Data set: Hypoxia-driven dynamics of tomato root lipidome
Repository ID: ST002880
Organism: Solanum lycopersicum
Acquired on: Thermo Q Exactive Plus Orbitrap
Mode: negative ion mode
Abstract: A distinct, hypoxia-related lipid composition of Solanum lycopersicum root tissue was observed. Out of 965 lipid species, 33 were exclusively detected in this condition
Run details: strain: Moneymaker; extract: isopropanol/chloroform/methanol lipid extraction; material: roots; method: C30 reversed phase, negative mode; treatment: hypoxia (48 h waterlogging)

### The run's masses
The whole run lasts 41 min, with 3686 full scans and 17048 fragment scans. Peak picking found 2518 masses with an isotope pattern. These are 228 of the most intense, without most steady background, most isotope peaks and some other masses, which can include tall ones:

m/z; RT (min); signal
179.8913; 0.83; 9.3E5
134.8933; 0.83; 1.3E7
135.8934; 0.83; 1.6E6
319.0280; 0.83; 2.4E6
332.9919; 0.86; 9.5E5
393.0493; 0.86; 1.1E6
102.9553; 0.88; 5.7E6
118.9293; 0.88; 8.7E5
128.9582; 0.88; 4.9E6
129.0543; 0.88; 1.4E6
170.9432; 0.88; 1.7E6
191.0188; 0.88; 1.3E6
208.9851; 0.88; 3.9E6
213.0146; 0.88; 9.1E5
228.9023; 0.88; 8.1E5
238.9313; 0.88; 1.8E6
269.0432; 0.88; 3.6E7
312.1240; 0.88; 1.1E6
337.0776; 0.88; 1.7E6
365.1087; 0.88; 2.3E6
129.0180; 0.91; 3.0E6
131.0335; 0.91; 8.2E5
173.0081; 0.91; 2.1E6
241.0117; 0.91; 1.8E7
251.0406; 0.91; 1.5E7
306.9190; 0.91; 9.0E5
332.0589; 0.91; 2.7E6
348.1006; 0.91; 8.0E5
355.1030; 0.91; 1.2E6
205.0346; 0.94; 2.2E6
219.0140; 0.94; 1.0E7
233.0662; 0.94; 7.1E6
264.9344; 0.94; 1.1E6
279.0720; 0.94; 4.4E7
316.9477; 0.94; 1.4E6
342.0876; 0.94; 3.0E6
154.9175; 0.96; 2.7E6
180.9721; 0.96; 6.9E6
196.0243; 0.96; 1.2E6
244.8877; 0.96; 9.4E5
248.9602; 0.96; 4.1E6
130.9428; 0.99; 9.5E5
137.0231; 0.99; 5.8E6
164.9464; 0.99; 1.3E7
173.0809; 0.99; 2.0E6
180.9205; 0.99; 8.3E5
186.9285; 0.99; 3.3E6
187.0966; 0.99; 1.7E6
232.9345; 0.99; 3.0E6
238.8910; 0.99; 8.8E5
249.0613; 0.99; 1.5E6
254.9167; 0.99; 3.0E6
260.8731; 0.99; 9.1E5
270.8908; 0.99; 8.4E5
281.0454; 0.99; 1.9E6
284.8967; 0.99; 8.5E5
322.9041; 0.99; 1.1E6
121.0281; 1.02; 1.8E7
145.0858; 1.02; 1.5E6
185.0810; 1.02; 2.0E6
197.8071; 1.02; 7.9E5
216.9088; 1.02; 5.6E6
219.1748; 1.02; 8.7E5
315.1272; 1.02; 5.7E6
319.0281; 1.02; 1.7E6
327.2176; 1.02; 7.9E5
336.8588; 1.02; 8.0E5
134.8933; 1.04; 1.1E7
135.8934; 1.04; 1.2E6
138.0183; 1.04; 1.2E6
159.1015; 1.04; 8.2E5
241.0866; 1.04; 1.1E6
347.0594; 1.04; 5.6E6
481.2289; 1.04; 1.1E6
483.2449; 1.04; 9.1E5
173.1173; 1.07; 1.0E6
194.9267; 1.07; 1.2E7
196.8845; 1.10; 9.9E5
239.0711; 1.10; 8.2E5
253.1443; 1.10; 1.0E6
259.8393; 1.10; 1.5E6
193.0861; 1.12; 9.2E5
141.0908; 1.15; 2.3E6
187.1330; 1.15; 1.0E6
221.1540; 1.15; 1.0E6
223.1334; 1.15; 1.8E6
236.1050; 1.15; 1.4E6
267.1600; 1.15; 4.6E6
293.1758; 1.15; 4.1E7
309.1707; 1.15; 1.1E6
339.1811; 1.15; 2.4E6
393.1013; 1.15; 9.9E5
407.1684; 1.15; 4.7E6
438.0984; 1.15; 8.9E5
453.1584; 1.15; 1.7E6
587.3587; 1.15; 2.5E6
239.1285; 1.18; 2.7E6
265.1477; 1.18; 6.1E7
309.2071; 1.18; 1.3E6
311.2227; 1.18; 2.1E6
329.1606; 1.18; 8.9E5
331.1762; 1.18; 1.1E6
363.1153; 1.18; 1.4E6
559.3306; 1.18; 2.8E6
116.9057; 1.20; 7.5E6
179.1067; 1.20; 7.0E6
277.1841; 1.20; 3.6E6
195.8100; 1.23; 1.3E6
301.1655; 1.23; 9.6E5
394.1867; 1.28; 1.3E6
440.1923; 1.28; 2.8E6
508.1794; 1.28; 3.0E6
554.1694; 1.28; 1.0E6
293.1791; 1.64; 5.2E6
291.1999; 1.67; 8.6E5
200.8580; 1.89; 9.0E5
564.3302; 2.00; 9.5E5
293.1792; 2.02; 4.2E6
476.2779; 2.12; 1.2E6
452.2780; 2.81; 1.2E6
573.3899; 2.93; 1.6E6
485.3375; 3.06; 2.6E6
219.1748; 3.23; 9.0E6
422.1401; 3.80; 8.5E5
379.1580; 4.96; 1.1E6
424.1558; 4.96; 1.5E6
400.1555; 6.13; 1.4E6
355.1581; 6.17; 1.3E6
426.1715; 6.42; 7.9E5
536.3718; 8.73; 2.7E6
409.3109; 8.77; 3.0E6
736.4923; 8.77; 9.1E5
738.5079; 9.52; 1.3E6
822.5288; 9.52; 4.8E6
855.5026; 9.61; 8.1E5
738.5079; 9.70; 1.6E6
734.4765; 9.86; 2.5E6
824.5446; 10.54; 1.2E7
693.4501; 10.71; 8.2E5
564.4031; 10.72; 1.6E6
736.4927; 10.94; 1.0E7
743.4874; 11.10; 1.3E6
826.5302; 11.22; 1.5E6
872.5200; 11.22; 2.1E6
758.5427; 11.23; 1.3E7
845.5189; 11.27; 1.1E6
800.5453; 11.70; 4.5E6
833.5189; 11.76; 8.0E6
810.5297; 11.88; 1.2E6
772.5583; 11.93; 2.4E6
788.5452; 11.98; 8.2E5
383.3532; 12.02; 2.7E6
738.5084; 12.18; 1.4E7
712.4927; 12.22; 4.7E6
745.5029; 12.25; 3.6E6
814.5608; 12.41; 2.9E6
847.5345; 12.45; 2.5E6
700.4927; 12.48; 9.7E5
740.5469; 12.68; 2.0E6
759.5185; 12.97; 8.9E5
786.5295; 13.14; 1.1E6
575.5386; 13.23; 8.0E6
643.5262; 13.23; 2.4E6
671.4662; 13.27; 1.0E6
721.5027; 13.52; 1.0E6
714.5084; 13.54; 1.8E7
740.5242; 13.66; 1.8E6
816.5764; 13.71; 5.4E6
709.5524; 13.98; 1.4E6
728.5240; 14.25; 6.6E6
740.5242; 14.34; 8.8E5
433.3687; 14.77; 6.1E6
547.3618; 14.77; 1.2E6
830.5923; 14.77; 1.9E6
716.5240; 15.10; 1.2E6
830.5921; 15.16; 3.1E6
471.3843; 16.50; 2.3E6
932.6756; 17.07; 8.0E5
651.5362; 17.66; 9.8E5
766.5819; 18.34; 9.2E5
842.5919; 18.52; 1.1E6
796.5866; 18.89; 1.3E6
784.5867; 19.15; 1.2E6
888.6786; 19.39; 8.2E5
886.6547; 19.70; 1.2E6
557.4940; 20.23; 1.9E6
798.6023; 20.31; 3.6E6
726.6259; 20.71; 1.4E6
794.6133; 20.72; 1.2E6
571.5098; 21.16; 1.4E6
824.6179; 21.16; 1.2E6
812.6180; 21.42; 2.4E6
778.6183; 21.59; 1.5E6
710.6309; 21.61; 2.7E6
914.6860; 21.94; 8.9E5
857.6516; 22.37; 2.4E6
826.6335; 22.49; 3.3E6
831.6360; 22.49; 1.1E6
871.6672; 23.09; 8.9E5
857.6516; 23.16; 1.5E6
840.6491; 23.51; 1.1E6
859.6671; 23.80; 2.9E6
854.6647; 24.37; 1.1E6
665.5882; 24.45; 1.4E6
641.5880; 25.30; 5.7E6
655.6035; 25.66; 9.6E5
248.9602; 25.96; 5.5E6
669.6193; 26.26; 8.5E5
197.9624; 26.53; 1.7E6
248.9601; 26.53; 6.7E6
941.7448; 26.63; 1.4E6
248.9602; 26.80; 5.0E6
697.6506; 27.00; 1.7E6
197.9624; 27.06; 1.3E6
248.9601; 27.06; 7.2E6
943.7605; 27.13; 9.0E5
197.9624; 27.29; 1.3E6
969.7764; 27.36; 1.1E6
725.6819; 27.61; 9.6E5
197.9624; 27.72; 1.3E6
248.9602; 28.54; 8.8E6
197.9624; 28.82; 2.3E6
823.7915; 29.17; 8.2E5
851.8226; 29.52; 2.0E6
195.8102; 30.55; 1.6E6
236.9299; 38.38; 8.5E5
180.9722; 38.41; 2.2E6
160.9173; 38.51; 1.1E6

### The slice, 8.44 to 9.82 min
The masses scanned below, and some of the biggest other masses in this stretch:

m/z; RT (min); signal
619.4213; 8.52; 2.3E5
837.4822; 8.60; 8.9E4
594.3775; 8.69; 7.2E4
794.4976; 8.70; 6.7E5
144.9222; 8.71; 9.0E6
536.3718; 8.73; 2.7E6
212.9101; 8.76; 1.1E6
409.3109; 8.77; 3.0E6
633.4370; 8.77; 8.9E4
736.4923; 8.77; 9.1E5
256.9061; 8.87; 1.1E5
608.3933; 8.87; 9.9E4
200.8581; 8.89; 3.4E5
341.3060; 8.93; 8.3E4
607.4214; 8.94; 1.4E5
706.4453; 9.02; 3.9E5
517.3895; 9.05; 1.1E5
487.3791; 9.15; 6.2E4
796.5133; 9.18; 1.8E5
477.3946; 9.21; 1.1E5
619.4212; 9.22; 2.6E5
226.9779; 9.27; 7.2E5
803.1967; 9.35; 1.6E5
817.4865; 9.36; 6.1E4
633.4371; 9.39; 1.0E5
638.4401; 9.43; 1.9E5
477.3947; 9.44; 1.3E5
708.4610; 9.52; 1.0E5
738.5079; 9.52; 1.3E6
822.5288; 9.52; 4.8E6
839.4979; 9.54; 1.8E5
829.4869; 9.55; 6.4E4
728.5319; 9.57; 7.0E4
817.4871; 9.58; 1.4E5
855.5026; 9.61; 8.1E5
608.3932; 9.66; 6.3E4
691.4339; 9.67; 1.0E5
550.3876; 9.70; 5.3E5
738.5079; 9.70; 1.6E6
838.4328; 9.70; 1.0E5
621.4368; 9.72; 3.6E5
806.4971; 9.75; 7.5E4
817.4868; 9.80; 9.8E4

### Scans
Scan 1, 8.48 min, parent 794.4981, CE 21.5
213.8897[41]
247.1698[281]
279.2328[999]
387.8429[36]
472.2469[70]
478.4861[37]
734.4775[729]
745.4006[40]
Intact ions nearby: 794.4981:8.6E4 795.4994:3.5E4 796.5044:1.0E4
Fragments are those of a phosphatidylcholine. Mass fits PC 16:4_18:2, C42H72NO8P, as [M+HCOO]-. Double-bond positions are not determined.
Peaks: 734.4775: C41H69NO8P- (C2H4O2 lost); 472.2469: C23H39NO7P-; 279.2328: C18H31O2-; 247.1698: C16H23O2-

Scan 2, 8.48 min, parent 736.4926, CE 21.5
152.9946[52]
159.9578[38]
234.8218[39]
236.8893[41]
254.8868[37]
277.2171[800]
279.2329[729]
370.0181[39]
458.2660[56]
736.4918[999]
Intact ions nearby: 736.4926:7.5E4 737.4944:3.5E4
Likely formula C41H72NO8P ([M-H]-, ion C41H71NO8P-). Estimated probability 0.99. Class: Glycerophospholipids.
Peaks: 736.4918: precursor; 279.2329: C18H31O2-; 277.2171: C18H29O2-

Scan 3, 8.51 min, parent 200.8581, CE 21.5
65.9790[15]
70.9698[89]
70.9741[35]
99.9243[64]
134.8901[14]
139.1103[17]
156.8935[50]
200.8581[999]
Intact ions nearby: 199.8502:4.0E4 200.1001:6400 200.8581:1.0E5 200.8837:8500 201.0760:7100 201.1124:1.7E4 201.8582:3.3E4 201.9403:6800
Reads as inorganic or metal-containing ion. This scan alone may not settle the call. Estimated probability 0.78.

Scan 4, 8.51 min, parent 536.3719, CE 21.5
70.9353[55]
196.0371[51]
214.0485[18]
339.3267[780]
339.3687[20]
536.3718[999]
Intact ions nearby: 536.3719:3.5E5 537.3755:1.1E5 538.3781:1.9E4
Fragments are those of a lysophosphatidylethanolamine. Mass fits LPE 22:0, C27H56NO7P, as [M-H]-. Branching and the place of the chain on the backbone are not determined.
Peaks: 536.3718: precursor; 339.3267: C22H43O2-; 196.0371: C5H11NO5P-

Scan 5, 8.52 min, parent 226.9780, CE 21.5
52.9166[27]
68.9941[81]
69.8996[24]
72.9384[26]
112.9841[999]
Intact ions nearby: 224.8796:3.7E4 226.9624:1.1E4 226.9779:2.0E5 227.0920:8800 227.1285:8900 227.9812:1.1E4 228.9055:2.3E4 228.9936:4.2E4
Reads as inorganic or metal-containing ion. Estimated probability 0.65.

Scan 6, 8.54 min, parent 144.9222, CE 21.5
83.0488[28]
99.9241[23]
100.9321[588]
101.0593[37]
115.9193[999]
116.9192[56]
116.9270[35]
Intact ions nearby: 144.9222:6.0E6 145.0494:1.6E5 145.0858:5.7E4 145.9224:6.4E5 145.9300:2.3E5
Reads as inorganic or metal-containing ion. Estimated probability 0.80.

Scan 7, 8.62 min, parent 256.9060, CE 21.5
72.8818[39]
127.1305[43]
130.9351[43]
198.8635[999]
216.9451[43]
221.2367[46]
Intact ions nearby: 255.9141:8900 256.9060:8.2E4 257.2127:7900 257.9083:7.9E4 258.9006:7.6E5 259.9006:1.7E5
Reads as inorganic or metal-containing ion. Estimated probability 0.65.

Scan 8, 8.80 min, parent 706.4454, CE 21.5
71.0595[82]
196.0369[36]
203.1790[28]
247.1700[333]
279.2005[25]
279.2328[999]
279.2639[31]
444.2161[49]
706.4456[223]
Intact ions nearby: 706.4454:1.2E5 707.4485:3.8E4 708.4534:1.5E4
phosphatidylethanolamine; PE 16:4_18:2; C39H66NO8P; [M-H]-.
Peaks: 706.4456: precursor; 444.2161: C21H35NO7P-; 279.2328: C18H31O2-; 247.1700: C16H23O2-

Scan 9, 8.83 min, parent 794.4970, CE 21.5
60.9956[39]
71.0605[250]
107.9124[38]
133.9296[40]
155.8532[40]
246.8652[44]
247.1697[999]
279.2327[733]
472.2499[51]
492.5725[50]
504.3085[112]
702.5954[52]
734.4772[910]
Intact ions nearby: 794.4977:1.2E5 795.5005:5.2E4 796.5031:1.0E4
The fragments point to phosphatidylcholine: PC 16:4_18:2, C42H72NO8P, [M+HCOO]-. Double-bond positions are not determined.
Peaks: 734.4772: C41H69NO8P- (C2H4O2 lost); 504.3085: C25H47NO7P-; 279.2327: C18H31O2-; 247.1697: C16H23O2-

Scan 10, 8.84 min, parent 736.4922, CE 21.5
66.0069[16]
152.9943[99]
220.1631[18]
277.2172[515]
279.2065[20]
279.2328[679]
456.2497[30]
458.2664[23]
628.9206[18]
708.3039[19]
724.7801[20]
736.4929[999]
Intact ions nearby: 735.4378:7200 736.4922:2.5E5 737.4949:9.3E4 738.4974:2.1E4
Likely formula C41H72NO8P ([M-H]-, ion C41H71NO8P-). Estimated probability 0.99. Class: Glycerophospholipids.
Peaks: 736.4929: precursor; 279.2328: C18H31O2-; 277.2172: C18H29O2-

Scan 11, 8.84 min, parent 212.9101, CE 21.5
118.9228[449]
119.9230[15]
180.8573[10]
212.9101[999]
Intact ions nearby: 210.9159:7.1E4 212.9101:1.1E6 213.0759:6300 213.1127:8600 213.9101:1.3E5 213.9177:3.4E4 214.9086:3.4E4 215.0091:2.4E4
Reads as inorganic or metal-containing ion. Estimated probability 0.80.

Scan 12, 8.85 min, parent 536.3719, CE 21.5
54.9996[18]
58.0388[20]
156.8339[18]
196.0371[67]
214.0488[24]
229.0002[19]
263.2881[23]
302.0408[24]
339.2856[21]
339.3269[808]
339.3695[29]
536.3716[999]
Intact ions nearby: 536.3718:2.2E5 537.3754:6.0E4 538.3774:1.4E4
Fragments are those of a lysophosphatidylethanolamine. Mass fits LPE 22:0, C27H56NO7P, as [M-H]-.
Peaks: 536.3716: precursor; 339.3269: C22H43O2-; 196.0371: C5H11NO5P-

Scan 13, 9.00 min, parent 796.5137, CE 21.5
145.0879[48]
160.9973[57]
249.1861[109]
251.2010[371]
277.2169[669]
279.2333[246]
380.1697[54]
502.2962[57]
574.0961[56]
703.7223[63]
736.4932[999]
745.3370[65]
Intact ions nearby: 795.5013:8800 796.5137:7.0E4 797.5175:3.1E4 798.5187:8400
Fragments are those of a phosphatidylcholine. Mass fits PC 16:2_18:3, C42H74NO8P, as [M+HCOO]-. Double-bond positions are not determined.
Peaks: 736.4932: C41H71NO8P- (C2H4O2 lost); 279.2333: C18H31O2-; 277.2169: C18H29O2-; 251.2010: C16H27O2-; 249.1861: C16H25O2-; 145.0879: C7H13O3-

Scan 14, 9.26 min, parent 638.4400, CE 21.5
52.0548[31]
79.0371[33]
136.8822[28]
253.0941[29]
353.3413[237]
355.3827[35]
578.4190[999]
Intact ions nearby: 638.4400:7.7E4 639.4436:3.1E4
Level 3: LPC 23:0 | C31H64NO7P | [M+HCOO]-. Branching and the place of the chain on the backbone are not determined.
Peaks: 578.4190: C30H61NO7P- (C2H4O2 lost)

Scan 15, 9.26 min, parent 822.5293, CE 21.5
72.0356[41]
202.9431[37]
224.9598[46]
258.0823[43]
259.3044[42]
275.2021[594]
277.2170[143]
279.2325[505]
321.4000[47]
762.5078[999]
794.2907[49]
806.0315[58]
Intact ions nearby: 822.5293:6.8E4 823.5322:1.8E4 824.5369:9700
Level 3: PC 18:2_18:4 | C44H76NO8P | [M+HCOO]-. Double-bond positions are not determined.
Peaks: 762.5078: C43H73NO8P- (C2H4O2 lost); 279.2325: C18H31O2-; 277.2170: C18H29O2-; 275.2021: C18H27O2-

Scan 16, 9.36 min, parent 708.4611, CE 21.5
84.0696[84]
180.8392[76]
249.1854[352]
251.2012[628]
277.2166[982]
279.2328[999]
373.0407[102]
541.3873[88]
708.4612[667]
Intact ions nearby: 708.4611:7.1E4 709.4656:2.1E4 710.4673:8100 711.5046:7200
Likely formula C39H68NO8P ([M-H]-, ion C39H67NO8P-). Estimated probability 0.99. Class: Glycerophospholipids.
Peaks: 708.4612: precursor; 541.3873: C27H58O8P-; 279.2328: C18H31O2-; 277.2166: C18H29O2-; 251.2012: C16H27O2-; 249.1854: C16H25O2-

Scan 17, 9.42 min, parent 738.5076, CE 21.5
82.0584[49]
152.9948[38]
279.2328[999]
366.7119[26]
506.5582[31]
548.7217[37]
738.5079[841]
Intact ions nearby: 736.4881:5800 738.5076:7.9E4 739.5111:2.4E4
Likely formula C41H74NO8P ([M-H]-, ion C41H73NO8P-). Estimated probability 0.97. Class: Glycerophospholipids.
Peaks: 738.5079: precursor; 279.2328: C18H31O2-

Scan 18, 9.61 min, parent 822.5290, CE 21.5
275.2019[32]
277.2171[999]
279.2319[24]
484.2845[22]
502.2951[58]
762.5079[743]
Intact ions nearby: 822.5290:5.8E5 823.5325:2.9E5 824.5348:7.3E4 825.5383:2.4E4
PC 18:3_18:3, C44H76NO8P, [M+HCOO]-; phosphatidylcholine by its class-specific fragments.
Peaks: 762.5079: C43H73NO8P- (C2H4O2 lost); 502.2951: C25H45NO7P-; 277.2171: C18H29O2-

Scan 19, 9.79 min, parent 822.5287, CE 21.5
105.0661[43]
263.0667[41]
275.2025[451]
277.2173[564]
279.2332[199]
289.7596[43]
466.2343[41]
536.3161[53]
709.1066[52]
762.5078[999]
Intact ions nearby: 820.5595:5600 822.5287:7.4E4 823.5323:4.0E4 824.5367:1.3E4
phosphatidylcholine; PC 36:6; C44H76NO8P; [M+HCOO]-. Only the total of carbons and double bonds is known.
Peaks: 762.5078: C43H73NO8P- (C2H4O2 lost); 279.2332: C18H31O2-; 277.2173: C18H29O2-; 275.2025: C18H27O2-

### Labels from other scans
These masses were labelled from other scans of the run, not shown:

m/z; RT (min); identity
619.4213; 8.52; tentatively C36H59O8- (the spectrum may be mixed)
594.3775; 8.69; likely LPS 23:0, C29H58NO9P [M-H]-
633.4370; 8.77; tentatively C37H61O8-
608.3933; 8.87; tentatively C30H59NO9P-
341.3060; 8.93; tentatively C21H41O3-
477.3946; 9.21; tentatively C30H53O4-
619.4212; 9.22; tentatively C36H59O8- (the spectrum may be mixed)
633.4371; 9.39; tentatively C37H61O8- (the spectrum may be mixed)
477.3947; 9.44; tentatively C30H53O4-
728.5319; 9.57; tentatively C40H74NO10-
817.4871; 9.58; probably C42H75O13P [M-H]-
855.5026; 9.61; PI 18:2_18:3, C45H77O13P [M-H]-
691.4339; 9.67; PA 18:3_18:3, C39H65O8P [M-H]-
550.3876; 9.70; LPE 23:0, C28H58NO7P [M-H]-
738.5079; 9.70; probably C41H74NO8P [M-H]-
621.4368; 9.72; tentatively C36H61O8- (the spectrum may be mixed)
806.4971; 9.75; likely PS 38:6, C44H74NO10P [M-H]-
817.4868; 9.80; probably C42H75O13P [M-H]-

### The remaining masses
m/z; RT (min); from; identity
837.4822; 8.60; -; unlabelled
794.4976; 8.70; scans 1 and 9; PC 16:4_18:2, C42H72NO8P [M+HCOO]-
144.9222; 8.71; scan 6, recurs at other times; probably an inorganic or metal-containing ion (perhaps background, or a peak's tail)
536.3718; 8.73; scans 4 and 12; LPE 22:0, C27H56NO7P [M-H]-
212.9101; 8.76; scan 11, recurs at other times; probably an inorganic or metal-containing ion (perhaps background, or a peak's tail)
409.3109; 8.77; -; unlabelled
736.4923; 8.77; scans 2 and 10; probably C41H72NO8P [M-H]-
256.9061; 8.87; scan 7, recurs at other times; probably an inorganic or metal-containing ion (perhaps background, or a peak's tail)
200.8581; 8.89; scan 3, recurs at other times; probably an inorganic or metal-containing ion (perhaps background, or a peak's tail)
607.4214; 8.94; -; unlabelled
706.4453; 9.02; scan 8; PE 16:4_18:2, C39H66NO8P [M-H]-
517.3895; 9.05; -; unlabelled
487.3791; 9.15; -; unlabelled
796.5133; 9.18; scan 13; PC 16:2_18:3, C42H74NO8P [M+HCOO]-
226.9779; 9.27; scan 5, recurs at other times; probably an inorganic or metal-containing ion (perhaps background, or a peak's tail)
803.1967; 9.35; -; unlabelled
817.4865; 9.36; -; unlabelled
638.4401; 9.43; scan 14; LPC 23:0, C31H64NO7P [M+HCOO]-
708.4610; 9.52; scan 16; probably C39H68NO8P [M-H]-
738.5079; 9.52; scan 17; probably C41H74NO8P [M-H]-
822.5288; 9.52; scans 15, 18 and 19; PC 18:2_18:4, C44H76NO8P [M+HCOO]-
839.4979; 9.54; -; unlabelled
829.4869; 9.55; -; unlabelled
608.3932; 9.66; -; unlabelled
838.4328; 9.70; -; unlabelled